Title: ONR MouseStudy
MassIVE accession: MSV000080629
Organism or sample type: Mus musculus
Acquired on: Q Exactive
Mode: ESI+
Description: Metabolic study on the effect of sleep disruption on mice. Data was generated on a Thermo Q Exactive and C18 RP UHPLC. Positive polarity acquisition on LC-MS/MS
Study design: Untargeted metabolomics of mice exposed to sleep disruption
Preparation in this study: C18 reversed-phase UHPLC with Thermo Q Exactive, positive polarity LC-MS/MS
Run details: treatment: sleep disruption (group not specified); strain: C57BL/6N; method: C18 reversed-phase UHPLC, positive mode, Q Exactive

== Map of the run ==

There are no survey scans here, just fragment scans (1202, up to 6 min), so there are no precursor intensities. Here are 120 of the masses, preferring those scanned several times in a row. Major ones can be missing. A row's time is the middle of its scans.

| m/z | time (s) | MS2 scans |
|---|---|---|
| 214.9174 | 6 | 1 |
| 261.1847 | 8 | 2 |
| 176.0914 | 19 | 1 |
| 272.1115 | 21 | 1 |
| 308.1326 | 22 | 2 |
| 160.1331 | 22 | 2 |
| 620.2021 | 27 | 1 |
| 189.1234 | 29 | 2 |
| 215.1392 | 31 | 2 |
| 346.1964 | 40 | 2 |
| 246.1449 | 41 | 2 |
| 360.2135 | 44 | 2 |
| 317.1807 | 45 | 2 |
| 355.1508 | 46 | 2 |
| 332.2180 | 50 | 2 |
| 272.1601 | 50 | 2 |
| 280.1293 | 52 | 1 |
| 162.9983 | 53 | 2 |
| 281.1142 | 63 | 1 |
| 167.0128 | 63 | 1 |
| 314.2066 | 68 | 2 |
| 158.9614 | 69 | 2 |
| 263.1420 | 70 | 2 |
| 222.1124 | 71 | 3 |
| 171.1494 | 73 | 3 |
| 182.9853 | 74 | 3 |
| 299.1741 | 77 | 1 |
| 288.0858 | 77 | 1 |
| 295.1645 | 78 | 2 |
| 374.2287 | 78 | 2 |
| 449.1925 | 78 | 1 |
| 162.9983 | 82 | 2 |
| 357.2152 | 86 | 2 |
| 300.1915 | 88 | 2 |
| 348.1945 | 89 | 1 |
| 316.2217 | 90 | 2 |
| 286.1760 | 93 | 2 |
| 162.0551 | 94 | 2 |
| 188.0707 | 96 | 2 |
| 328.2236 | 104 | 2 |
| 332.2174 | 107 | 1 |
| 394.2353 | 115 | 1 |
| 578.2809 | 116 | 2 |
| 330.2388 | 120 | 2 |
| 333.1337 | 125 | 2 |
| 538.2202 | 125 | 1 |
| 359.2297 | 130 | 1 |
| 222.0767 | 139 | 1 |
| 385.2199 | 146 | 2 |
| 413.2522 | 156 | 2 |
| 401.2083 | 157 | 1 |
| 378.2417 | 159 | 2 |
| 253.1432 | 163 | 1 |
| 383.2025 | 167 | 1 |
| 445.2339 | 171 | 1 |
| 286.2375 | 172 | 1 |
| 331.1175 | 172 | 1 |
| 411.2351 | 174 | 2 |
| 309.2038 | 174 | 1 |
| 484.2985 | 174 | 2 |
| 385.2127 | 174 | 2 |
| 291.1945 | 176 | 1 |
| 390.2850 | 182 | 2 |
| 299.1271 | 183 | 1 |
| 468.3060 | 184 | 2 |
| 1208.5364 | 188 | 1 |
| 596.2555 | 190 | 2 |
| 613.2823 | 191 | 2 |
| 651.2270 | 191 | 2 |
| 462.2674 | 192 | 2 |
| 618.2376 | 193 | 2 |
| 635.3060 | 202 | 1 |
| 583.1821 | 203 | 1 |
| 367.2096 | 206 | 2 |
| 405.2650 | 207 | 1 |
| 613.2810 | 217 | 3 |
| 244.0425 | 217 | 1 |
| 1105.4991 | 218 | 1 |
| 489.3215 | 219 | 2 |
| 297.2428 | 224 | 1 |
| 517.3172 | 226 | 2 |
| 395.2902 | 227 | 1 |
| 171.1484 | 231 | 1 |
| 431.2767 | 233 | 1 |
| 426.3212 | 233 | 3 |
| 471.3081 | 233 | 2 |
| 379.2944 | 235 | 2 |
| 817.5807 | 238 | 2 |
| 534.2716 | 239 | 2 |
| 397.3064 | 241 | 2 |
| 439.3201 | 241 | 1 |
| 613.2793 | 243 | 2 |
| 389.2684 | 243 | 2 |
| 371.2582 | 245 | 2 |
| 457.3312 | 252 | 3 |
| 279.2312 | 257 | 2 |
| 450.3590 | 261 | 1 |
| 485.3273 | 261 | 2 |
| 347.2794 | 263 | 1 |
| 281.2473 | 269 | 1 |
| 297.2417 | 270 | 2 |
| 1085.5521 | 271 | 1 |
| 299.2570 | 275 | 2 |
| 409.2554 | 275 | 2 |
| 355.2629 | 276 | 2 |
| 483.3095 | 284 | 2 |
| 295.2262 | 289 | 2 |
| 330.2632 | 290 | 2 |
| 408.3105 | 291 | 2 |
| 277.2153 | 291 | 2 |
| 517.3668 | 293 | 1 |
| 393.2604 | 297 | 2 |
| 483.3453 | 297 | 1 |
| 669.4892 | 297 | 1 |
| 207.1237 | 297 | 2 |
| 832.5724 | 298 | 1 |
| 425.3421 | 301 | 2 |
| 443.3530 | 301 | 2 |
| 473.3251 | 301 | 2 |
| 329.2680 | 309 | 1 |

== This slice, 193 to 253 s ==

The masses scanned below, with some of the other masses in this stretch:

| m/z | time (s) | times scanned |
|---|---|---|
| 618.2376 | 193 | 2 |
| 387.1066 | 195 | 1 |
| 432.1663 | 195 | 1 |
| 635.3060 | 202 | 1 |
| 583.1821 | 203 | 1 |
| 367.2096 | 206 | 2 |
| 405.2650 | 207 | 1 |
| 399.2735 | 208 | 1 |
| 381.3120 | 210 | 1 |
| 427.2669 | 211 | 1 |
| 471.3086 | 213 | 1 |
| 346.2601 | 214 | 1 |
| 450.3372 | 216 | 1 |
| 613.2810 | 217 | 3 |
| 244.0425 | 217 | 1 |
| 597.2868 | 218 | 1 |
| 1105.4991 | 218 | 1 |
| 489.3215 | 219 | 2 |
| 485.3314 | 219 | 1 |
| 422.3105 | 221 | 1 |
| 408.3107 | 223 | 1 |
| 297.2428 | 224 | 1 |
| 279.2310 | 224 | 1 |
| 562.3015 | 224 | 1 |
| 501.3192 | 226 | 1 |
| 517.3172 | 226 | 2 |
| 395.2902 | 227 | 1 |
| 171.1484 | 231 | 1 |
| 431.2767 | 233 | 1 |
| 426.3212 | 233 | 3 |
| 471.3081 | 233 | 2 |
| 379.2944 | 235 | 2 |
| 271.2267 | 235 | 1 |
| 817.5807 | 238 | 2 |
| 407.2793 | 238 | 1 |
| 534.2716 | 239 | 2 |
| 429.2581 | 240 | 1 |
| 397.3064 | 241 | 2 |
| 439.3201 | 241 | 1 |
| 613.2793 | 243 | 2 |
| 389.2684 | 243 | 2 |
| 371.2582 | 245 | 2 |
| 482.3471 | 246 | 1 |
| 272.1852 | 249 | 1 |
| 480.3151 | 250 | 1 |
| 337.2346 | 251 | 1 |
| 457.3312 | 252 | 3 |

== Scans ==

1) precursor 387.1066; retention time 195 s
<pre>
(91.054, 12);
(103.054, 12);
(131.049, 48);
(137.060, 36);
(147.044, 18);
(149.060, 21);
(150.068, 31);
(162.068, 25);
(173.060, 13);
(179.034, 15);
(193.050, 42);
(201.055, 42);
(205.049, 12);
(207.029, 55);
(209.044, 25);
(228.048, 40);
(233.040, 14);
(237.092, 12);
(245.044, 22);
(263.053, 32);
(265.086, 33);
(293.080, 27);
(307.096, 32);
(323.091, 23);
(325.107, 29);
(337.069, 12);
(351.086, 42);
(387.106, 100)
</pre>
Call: Level 4: C20H19O8+.
Peak formulas, by exact mass: 387.106 precursor; 351.086 C20H15O6+ loss of 2 H2O; 337.069 C19H13O6+; 325.107 C19H17O5+ loss of CH2O3; 323.091 C19H15O5+ loss of CH2O2 + H2O; 307.096 C19H15O4+ loss of CH4O4; 293.080 C18H13O4+ loss of C2H6O4; 265.086 C17H13O3+; 263.053 C13H11O6+; 245.044 C13H9O5+; 237.092 C16H13O2+; 209.044 C10H9O5+; 207.029 C10H7O5+; 205.049 C11H9O4+; 201.055 C12H9O3+; 193.050 C10H9O4+; 179.034 C9H7O4+; 173.060 C11H9O2+; 162.068 C10H10O2+•; 150.068 C9H10O2+•; 149.060 C9H9O2+; 147.044 C9H7O2+; 137.060 C8H9O2+; 131.049 C9H7O+; 103.054 C8H7+; 91.054 C7H7+

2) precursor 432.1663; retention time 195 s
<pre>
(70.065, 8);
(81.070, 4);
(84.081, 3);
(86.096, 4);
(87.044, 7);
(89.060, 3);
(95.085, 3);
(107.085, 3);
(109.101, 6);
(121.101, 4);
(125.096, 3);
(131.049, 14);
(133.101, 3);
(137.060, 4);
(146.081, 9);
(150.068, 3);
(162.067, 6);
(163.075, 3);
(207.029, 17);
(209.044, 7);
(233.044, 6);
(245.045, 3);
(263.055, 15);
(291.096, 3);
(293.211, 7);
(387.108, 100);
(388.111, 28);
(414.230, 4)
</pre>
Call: Ion C22H26NO8+, likely [M+NH4]+ of C22H22O8; structure open. Estimated probability 0.93. Class: Coumarinolignans.
Peak formulas, by exact mass: 387.108 C20H19O8+ loss of C2H7N; 263.055 C13H11O6+; 233.044 C12H9O5+; 209.044 C10H9O5+; 207.029 C10H7O5+; 131.049 C9H7O+; 109.101 C8H13+; 87.044 C4H7O2+
Possible structures for C22H22O8 [M+NH4]+ (probability): CCOc1ccc(C2Oc3c(c(OC)cc4ccc(=O)oc34)OC2CO)cc1OC 29%; CCOc1ccc(C2Oc3c(OC)cc4ccc(=O)oc4c3OC2CO)cc1OC (in silico) 9%; not listed 62%

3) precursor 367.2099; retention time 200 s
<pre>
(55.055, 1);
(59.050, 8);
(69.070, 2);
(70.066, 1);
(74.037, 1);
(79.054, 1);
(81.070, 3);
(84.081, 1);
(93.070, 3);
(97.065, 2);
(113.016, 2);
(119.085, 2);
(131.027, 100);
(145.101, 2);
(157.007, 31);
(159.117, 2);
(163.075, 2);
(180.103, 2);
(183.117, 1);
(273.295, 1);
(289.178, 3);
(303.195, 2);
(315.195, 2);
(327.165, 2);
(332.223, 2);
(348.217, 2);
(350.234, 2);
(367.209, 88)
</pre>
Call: Composition C20H31O6+; not identified further. This scan alone may not settle the call. Much of the strong signal is not assigned to this ion.

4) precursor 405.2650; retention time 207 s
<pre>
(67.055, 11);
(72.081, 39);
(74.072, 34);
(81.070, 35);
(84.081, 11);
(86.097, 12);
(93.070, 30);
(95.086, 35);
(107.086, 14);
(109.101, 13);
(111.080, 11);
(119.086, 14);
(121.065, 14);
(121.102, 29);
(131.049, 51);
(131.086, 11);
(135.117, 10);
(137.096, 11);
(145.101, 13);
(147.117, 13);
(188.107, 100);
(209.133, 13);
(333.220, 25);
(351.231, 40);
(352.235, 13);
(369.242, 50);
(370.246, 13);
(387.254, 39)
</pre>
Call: Precursor loses H2O to 387.254. Low-mass fragments fit 147.117 C11H15+, 145.101 C11H13+, 135.117 C10H15+, 131.086 C10H11+, 121.102 C9H13+, 119.086 C9H11+, 109.101 C8H13+, 107.086 C8H11+, 95.086 C7H11+, 93.070 C7H9+, 86.097 C5H12N+, 84.081 C5H10N+, 81.070 C6H9+, 74.072 C2H8N3+, 72.081 C4H10N+, 67.055 C5H7+. No formula scored well. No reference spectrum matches.

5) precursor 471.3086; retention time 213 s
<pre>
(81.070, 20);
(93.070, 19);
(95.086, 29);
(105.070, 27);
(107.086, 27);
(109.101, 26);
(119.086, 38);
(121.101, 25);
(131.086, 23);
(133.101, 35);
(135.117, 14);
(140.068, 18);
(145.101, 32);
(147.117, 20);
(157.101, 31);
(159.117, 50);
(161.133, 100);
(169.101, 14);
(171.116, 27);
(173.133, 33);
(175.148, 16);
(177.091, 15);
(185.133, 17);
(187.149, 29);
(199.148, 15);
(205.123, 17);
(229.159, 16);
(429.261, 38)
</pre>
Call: Tentative composition C29H43O5+. Estimated probability 0.87.
Peak formulas, by exact mass: 429.261 C26H37O5+ loss of C3H6; 229.159 C16H21O+; 205.123 C13H17O2+; 199.148 C15H19+; 187.149 C14H19+; 185.133 C14H17+; 177.091 C11H13O2+; 175.148 C13H19+; 173.133 C13H17+; 171.116 C13H15+; 169.101 C13H13+; 161.133 C12H17+; 159.117 C12H15+; 157.101 C12H13+; 147.117 C11H15+; 145.101 C11H13+; 135.117 C10H15+; 133.101 C10H13+; 131.086 C10H11+; 121.101 C9H13+; 119.086 C9H11+; 109.101 C8H13+; 107.086 C8H11+; 105.070 C8H9+; 95.086 C7H11+; 93.070 C7H9+; 81.070 C6H9+

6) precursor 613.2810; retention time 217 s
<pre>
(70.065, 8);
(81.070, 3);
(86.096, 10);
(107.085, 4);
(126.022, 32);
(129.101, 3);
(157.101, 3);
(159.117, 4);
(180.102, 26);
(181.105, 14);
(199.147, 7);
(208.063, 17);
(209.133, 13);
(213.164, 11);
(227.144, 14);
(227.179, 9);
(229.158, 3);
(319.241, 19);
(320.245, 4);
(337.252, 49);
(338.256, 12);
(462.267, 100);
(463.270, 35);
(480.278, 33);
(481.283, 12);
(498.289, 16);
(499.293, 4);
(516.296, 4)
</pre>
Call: Tentatively 3-Sulfocholyltaurine, CC(CCC(=O)NCCS(=O)(=O)O)C1CCC2C3C(O)CC4CC(OS(=O)(=O)O)CCC4(C)C3CC(O)C12C or a related isomer (C26H45NO10S2, [M+NH4]+). Estimated probability 0.52. Class: Steroids and steroid derivatives.
Peak formulas, by exact mass: 498.289 C23H48NO6S2+; 227.179 C17H23+; 227.144 C16H19O+; 213.164 C16H21+; 208.063 C7H14NO4S+; 199.147 C15H19+; 181.105 C11H17S+; 180.102 C10H14NO2+; 159.117 C12H15+; 126.022 C2H8NO3S+; 86.096 C5H12N+; 70.065 C4H8N+
Possible structures for C26H45NO10S2 [M+NH4]+ (probability): 3-Sulfocholyltaurine, CC(CCC(=O)NCCS(=O)(=O)O)C1CCC2C3C(O)CC4CC(OS(=O)(=O)O)CCC4(C)C3CC(O)C12C 28%; CC(CCC(=O)NCCS(=O)(=O)O)C1CCC2C3C(OS(=O)(=O)O)CC4CC(O)CCC4(C)C3CC(O)C12C 14%; CC(CCC(=O)NCCS(=O)(=O)O)C1CCC2C3C(O)CC4CC(O)CCC4(C)C3CC(OS(=O)(=O)O)C12C (in silico) 3%; not listed 55%

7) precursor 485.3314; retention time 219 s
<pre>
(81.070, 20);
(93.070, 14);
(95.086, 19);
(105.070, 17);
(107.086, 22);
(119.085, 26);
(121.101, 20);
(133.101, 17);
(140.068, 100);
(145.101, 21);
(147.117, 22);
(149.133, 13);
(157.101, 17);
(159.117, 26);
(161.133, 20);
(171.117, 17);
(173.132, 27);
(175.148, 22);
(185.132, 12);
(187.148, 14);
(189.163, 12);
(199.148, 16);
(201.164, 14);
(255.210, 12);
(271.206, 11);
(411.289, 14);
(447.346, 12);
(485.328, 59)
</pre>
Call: Tentative composition C23H49O10+. The call may need more than this one scan. Estimated probability 0.52.
Peak formulas, by exact mass: 485.328 precursor; 255.210 C19H27+; 201.164 C15H21+; 199.148 C15H19+; 189.163 C14H21+; 187.148 C14H19+; 185.132 C14H17+; 175.148 C13H19+; 173.132 C13H17+; 171.117 C13H15+; 161.133 C12H17+; 159.117 C12H15+; 157.101 C12H13+; 149.133 C11H17+; 147.117 C11H15+; 145.101 C11H13+; 133.101 C10H13+; 121.101 C9H13+; 119.085 C9H11+; 107.086 C8H11+; 105.070 C8H9+; 95.086 C7H11+; 93.070 C7H9+; 81.070 C6H9+

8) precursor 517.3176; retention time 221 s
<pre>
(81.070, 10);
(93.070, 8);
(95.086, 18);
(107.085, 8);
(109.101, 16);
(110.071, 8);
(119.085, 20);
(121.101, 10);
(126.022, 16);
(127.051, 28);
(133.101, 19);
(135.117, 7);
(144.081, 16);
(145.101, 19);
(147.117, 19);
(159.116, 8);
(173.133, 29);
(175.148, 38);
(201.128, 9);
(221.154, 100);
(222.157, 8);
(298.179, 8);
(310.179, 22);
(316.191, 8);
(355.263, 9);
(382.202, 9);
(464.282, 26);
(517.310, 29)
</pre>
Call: Tentative composition C30H45O7+. This scan alone may not settle the call. Estimated probability 0.79.
Peak formulas, by exact mass: 517.310 precursor; 355.263 C24H35O2+; 310.179 C17H26O5+•; 221.154 C14H21O2+; 201.128 C14H17O+; 175.148 C13H19+; 173.133 C13H17+; 159.116 C12H15+; 147.117 C11H15+; 145.101 C11H13+; 135.117 C10H15+; 133.101 C10H13+; 121.101 C9H13+; 119.085 C9H11+; 109.101 C8H13+; 107.085 C8H11+; 95.086 C7H11+; 93.070 C7H9+; 81.070 C6H9+

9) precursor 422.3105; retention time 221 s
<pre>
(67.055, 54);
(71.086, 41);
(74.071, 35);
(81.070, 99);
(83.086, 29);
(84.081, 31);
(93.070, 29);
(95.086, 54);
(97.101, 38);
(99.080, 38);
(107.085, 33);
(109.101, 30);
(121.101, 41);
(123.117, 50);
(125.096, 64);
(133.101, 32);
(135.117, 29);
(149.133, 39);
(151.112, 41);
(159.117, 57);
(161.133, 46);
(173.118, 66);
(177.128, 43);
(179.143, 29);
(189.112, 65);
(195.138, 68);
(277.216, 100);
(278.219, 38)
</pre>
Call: Composition C21H44NO7+; not identified further. Estimated probability 0.97. Class: Fatty Acyls.
Peak formulas, by exact mass: 277.216 C18H29O2+; 195.138 C12H19O2+; 189.112 C9H17O4+; 179.143 C12H19O+; 177.128 C12H17O+; 173.118 C9H17O3+; 161.133 C12H17+; 159.117 C12H15+; 151.112 C10H15O+; 149.133 C11H17+; 135.117 C10H15+; 133.101 C10H13+; 125.096 C8H13O+; 123.117 C9H15+; 121.101 C9H13+; 109.101 C8H13+; 107.085 C8H11+; 99.080 C6H11O+; 97.101 C7H13+; 95.086 C7H11+; 93.070 C7H9+; 83.086 C6H11+; 81.070 C6H9+; 71.086 C5H11+; 67.055 C5H7+

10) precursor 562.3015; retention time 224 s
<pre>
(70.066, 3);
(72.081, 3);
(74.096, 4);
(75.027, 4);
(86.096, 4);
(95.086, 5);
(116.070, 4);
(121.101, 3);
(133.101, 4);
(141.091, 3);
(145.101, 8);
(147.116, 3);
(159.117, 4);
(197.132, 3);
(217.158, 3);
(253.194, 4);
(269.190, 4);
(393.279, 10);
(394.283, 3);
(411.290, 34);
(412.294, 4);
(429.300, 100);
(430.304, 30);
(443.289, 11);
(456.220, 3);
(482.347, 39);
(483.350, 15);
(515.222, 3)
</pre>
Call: Tentative composition C27H48NO9S+.

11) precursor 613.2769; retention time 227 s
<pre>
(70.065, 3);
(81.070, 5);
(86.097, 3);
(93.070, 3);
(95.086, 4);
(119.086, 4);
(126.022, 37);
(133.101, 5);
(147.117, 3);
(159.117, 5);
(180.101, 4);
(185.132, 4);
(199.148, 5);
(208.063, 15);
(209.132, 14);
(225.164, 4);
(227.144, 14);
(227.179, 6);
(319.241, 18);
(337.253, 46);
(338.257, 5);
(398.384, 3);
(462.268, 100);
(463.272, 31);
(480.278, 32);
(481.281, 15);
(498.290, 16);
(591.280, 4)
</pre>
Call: Tentatively 3-Sulfocholyltaurine, CC(CCC(=O)NCCS(=O)(=O)O)C1CCC2C3C(O)CC4CC(OS(=O)(=O)O)CCC4(C)C3CC(O)C12C or a related isomer (C26H45NO10S2, [M+NH4]+). Estimated probability 0.52. Class: Steroids and steroid derivatives.
Peak formulas, by exact mass: 498.290 C23H48NO6S2+; 480.278 C22H42NO10+; 227.179 C17H23+; 227.144 C16H19O+; 225.164 C17H21+; 208.063 C7H14NO4S+; 199.148 C15H19+; 185.132 C14H17+; 180.101 C10H14NO2+; 159.117 C12H15+; 133.101 C10H13+; 126.022 C2H8NO3S+; 95.086 C7H11+; 81.070 C6H9+
Possible structures for C26H45NO10S2 [M+NH4]+ (probability): 3-Sulfocholyltaurine, CC(CCC(=O)NCCS(=O)(=O)O)C1CCC2C3C(O)CC4CC(OS(=O)(=O)O)CCC4(C)C3CC(O)C12C 28%; CC(CCC(=O)NCCS(=O)(=O)O)C1CCC2C3C(OS(=O)(=O)O)CC4CC(O)CCC4(C)C3CC(O)C12C 14%; CC(CCC(=O)NCCS(=O)(=O)O)C1CCC2C3C(O)CC4CC(O)CCC4(C)C3CC(OS(=O)(=O)O)C12C (in silico) 3%; not listed 55%

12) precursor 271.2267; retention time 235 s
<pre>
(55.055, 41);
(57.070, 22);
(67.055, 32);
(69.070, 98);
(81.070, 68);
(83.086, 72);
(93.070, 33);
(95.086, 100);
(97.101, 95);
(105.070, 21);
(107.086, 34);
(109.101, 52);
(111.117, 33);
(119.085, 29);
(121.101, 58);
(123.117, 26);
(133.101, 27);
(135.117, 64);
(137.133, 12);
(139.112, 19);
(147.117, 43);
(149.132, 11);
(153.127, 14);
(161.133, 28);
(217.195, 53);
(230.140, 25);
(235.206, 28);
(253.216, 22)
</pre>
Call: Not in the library, but it fragments like FA 18:2;O offset by -26.0157 = -C2H2. 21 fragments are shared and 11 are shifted. So [M+H]+ of C16H30O3. Likely change: C2H2 fewer. The scaffold is a hypothesis.
Peak formulas, by exact mass: 253.216 C16H29O2+ loss of H2O; 235.206 C16H27O+ loss of 2 H2O; 217.195 C16H25+ loss of 3 H2O; 153.127 C10H17O+; 149.132 C11H17+; 147.117 C11H15+; 139.112 C9H15O+; 137.133 C10H17+; 135.117 C10H15+; 133.101 C10H13+; 123.117 C9H15+; 121.101 C9H13+; 119.085 C9H11+; 111.117 C8H15+; 109.101 C8H13+; 107.086 C8H11+; 105.070 C8H9+; 97.101 C7H13+; 95.086 C7H11+; 93.070 C7H9+; 83.086 C6H11+; 81.070 C6H9+; 69.070 C5H9+; 67.055 C5H7+; 57.070 C4H9+; 55.055 C4H7+

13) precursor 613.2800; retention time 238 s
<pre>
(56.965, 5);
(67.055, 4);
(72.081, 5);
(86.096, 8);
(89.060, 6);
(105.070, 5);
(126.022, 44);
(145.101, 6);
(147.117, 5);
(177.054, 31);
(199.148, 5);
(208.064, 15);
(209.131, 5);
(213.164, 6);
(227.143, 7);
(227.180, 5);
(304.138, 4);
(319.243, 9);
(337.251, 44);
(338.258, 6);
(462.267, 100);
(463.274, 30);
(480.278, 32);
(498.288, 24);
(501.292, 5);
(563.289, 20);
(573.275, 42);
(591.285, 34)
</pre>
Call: Tentatively 3-Sulfocholyltaurine, CC(CCC(=O)NCCS(=O)(=O)O)C1CCC2C3C(O)CC4CC(OS(=O)(=O)O)CCC4(C)C3CC(O)C12C or a related isomer (C26H45NO10S2, [M+NH4]+). Estimated probability 0.52. Class: Steroids and steroid derivatives.
Peak formulas, by exact mass: 573.275 C25H49O10S2+ loss of CN2; 501.292 C23H49O7S2+; 498.288 C23H48NO6S2+; 480.278 C22H42NO10+; 227.180 C17H23+; 227.143 C16H19O+; 213.164 C16H21+; 208.064 C7H14NO4S+; 199.148 C15H19+; 177.054 C10H9O3+; 147.117 C11H15+; 145.101 C11H13+; 126.022 C2H8NO3S+; 105.070 C8H9+; 89.060 C4H9O2+; 86.096 C5H12N+; 72.081 C4H10N+; 67.055 C5H7+
Possible structures for C26H45NO10S2 [M+NH4]+ (probability): 3-Sulfocholyltaurine, CC(CCC(=O)NCCS(=O)(=O)O)C1CCC2C3C(O)CC4CC(OS(=O)(=O)O)CCC4(C)C3CC(O)C12C 27%; CC(CCC(=O)NCCS(=O)(=O)O)C1CCC2C3C(OS(=O)(=O)O)CC4CC(O)CCC4(C)C3CC(O)C12C 14%; CC(CCC(=O)NCCS(=O)(=O)O)C1CCC2C3C(O)CC4CC(O)CCC4(C)C3CC(OS(=O)(=O)O)C12C (in silico) 3%; not listed 56%

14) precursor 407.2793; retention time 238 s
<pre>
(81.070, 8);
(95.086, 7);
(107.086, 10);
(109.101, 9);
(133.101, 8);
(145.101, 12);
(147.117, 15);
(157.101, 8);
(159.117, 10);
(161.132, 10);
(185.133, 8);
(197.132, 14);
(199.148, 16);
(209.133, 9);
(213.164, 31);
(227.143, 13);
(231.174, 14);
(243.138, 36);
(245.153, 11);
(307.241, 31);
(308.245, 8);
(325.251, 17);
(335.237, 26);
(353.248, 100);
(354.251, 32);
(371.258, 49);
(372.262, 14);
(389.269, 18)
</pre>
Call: Putatively 3-alpha-7-beta-12-keto (C24H38O5, [M+H]+): CC(CCC(=O)O)C1CCC2C3C(O)CC4CC(O)CCC4(C)C3CC(=O)C12C. (Lipids and lipid-like molecules / Steroids and steroid derivatives).
Peak formulas, by exact mass: 389.269 C24H37O4+ loss of H2O; 371.258 C24H35O3+ loss of 2 H2O; 353.248 C24H33O2+ loss of 3 H2O; 335.237 C24H31O+; 325.251 C23H33O+; 307.241 C23H31+; 245.153 C16H21O2+; 231.174 C16H23O+; 213.164 C16H21+; 209.133 C16H17+; 199.148 C15H19+; 197.132 C15H17+; 185.133 C14H17+; 161.132 C12H17+; 159.117 C12H15+; 157.101 C12H13+; 147.117 C11H15+; 145.101 C11H13+; 133.101 C10H13+; 109.101 C8H13+; 107.086 C8H11+; 95.086 C7H11+; 81.070 C6H9+

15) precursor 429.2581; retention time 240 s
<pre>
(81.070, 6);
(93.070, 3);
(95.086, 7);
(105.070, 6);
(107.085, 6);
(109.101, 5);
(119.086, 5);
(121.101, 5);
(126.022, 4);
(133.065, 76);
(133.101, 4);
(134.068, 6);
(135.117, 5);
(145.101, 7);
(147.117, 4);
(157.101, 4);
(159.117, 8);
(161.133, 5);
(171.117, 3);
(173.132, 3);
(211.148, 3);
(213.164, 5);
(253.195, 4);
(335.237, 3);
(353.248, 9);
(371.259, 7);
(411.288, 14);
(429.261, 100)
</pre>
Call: Appears at about the same time as scan 14, and the two masses fit one molecule, C24H38O5, as [M+H]+ there and [M+Na]+ here. So this ion is probably C24H38NaO5+.
Peak formulas, by exact mass: 429.261 precursor; 371.259 C24H35O3+; 353.248 C24H33O2+; 253.195 C19H25+; 213.164 C16H21+; 173.132 C13H17+; 171.117 C13H15+; 161.133 C12H17+; 159.117 C12H15+; 157.101 C12H13+; 147.117 C11H15+; 145.101 C11H13+; 135.117 C10H15+; 133.101 C10H13+; 133.065 C9H9O+; 121.101 C9H13+; 119.086 C9H11+; 109.101 C8H13+; 107.085 C8H11+; 105.070 C8H9+; 95.086 C7H11+; 93.070 C7H9+; 81.070 C6H9+
Possible structures for C24H38O5 [M+Na]+ (probability): 3-Dehydrocholic acid, CC(CCC(=O)O)C1CCC2C3C(O)CC4CC(=O)CCC4(C)C3CC(O)C12C 26%; 3alpha,6beta,7beta-Trihydroxy-5beta-chol-22-en-24-oic Acid, CC(C=CC(=O)O)C1CCC2C3C(O)C(O)C4CC(O)CCC4(C)C3CCC12C 6%; CC1CCC(=O)OC2CC3C4C(O)CC5CC(O)CCC5(C)C4CC(O)C3(C)C12 3%; not listed 65%

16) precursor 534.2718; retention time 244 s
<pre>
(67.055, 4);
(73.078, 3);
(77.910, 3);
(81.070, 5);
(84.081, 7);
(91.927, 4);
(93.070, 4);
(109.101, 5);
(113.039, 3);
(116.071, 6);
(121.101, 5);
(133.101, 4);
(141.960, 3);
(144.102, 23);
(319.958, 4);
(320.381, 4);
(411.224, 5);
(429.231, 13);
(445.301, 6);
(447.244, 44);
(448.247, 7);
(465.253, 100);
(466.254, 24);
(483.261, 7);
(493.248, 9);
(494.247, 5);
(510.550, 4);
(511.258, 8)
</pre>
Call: Low-mass fragments fit 116.071 C5H10NO2+, 109.101 C8H13+, 84.081 C5H10N+, 81.070 C6H9+. Tentative formulas, best first: C25H44NO9S+, score 0.17. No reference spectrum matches.

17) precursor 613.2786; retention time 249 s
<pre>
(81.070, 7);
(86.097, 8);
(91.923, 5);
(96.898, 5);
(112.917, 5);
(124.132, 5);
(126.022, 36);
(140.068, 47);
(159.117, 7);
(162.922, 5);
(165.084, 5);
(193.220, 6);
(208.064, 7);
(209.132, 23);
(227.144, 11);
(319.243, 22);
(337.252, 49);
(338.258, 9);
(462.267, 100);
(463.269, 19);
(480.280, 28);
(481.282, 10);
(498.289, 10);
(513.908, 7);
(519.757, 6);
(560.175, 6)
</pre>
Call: Tentatively 3-Sulfocholyltaurine, CC(CCC(=O)NCCS(=O)(=O)O)C1CCC2C3C(O)CC4CC(OS(=O)(=O)O)CCC4(C)C3CC(O)C12C or a related isomer (C26H45NO10S2, [M+NH4]+). Estimated probability 0.52. Class: Steroids and steroid derivatives.
Peak formulas, by exact mass: 498.289 C23H48NO6S2+; 462.267 C22H40NO9+; 227.144 C16H19O+; 208.064 C7H14NO4S+; 159.117 C12H15+; 126.022 C2H8NO3S+; 86.097 C5H12N+; 81.070 C6H9+
Possible structures for C26H45NO10S2 [M+NH4]+ (probability): 3-Sulfocholyltaurine, CC(CCC(=O)NCCS(=O)(=O)O)C1CCC2C3C(O)CC4CC(OS(=O)(=O)O)CCC4(C)C3CC(O)C12C 28%; CC(CCC(=O)NCCS(=O)(=O)O)C1CCC2C3C(OS(=O)(=O)O)CC4CC(O)CCC4(C)C3CC(O)C12C 14%; CC(CCC(=O)NCCS(=O)(=O)O)C1CCC2C3C(O)CC4CC(O)CCC4(C)C3CC(OS(=O)(=O)O)C12C (in silico) 3%; not listed 55%

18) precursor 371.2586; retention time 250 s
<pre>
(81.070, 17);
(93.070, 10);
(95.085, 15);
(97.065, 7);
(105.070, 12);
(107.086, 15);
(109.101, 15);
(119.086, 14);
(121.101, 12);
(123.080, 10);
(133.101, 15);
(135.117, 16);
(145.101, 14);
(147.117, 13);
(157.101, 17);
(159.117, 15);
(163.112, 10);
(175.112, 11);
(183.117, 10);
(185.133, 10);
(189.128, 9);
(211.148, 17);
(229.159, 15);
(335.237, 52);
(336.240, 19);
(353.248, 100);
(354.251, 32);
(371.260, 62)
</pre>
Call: Ion C24H35O3+, likely [M+H-2H2O]+ of C24H38O5; structure open. Estimated probability 0.76. Class: Steroids and steroid derivatives.
Peak formulas, by exact mass: 371.260 precursor; 353.248 C24H33O2+ loss of H2O; 335.237 C24H31O+ loss of 2 H2O; 229.159 C16H21O+; 211.148 C16H19+; 189.128 C13H17O+; 185.133 C14H17+; 183.117 C14H15+; 175.112 C12H15O+; 163.112 C11H15O+; 159.117 C12H15+; 157.101 C12H13+; 147.117 C11H15+; 145.101 C11H13+; 135.117 C10H15+; 133.101 C10H13+; 123.080 C8H11O+; 121.101 C9H13+; 119.086 C9H11+; 109.101 C8H13+; 107.086 C8H11+; 105.070 C8H9+; 97.065 C6H9O+; 95.085 C7H11+; 93.070 C7H9+; 81.070 C6H9+
Possible structures for C24H38O5 [M+H-2H2O]+ (probability): CC(CCC(=O)O)C1CCC2C3C(=CC(O)C12C)C1(C)CCC(O)CC1CC3O 12%; CC(CCC(=O)O)C1CCC2C3C(=O)C(O)C4CC(O)CCC4(C)C3CCC12C 10%; CC(CCC(=O)O)C1CCC2C3C(O)C=C4CC(O)CCC4(C)C3C(O)CC12C 3%; not listed 75%

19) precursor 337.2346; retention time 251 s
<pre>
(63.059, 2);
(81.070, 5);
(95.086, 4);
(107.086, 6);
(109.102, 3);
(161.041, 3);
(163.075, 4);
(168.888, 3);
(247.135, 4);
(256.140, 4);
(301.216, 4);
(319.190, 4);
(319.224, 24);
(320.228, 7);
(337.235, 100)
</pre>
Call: Ion C18H34NaO4+, likely [M+Na]+ of C18H34O4; structure open. Estimated probability 0.91.
Peak formulas, by exact mass: 337.235 precursor; 319.224 C18H32NaO3+ loss of H2O; 109.102 C8H13+; 107.086 C8H11+; 95.086 C7H11+; 81.070 C6H9+

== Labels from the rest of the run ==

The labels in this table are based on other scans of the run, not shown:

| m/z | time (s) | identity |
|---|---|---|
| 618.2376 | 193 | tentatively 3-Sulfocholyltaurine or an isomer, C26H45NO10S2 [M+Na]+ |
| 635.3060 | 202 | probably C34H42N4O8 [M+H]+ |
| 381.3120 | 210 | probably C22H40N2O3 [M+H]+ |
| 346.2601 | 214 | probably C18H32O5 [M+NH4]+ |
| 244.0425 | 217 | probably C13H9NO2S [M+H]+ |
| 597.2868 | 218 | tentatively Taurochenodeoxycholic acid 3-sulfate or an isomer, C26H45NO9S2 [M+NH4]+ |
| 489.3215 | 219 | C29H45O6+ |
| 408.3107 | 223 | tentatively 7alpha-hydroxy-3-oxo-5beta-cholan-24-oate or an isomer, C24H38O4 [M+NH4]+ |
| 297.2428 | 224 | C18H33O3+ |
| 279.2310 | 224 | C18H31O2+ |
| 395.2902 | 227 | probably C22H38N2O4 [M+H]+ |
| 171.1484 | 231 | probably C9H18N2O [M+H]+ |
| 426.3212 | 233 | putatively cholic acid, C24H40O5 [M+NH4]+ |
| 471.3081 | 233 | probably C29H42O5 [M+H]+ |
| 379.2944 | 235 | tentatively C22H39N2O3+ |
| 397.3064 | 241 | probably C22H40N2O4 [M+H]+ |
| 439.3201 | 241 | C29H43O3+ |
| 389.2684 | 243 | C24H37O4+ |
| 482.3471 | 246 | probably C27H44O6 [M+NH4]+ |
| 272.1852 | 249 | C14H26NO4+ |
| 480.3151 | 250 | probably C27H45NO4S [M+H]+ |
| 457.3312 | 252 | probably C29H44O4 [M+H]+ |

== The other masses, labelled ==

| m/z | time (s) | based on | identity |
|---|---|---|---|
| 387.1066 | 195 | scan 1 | C20H19O8+ |
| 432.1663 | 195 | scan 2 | probably C22H22O8 [M+NH4]+ |
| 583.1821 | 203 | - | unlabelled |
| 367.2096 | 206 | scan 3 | probably C20H31O6+ (the spectrum may be mixed) |
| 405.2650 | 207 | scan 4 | unlabelled |
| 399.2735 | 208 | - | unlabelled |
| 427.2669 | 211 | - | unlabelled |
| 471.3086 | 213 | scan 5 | tentatively C29H43O5+ |
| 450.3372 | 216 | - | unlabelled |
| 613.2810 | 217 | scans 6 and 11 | tentatively 3-Sulfocholyltaurine or an isomer, C26H45NO10S2 [M+NH4]+ |
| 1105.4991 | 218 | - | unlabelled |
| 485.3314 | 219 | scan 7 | tentatively C23H49O10+ |
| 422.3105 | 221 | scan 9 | C21H44NO7+ |
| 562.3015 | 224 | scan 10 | tentatively C27H48NO9S+ |
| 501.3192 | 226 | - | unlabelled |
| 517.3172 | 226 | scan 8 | tentatively C30H45O7+ |
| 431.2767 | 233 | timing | probably [M+Na]+ of the molecule that gives 426.3212 (putatively cholic acid) |
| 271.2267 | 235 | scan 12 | probably C16H30O3 [M+H]+ |
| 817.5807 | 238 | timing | probably [2M+H]+ of the molecule that gives 426.3212 (putatively cholic acid) |
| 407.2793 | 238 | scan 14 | putatively 3-alpha-7-beta-12-keto, C24H38O5 [M+H]+ |
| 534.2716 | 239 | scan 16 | unlabelled |
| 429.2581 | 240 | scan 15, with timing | probably [M+Na]+ of the molecule that gives 407.2793 (putatively 3-alpha-7-beta-12-keto) |
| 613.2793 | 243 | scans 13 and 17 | tentatively 3-Sulfocholyltaurine or an isomer, C26H45NO10S2 [M+NH4]+ |
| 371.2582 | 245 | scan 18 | probably C24H38O5 [M+H-2H2O]+ |
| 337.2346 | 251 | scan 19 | probably C18H34O4 [M+Na]+ |

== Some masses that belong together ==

- At 233 s, 3 masses probably come from one molecule, putatively cholic acid (C24H40O5): 426.3212 [M+NH4]+, 431.2767 [M+Na]+ and 817.5807 [2M+H]+.
- At 238 s, 2 masses probably come from one molecule, putatively 3-alpha-7-beta-12-keto (C24H38O5): 407.2793 [M+H]+ and 429.2581 [M+Na]+.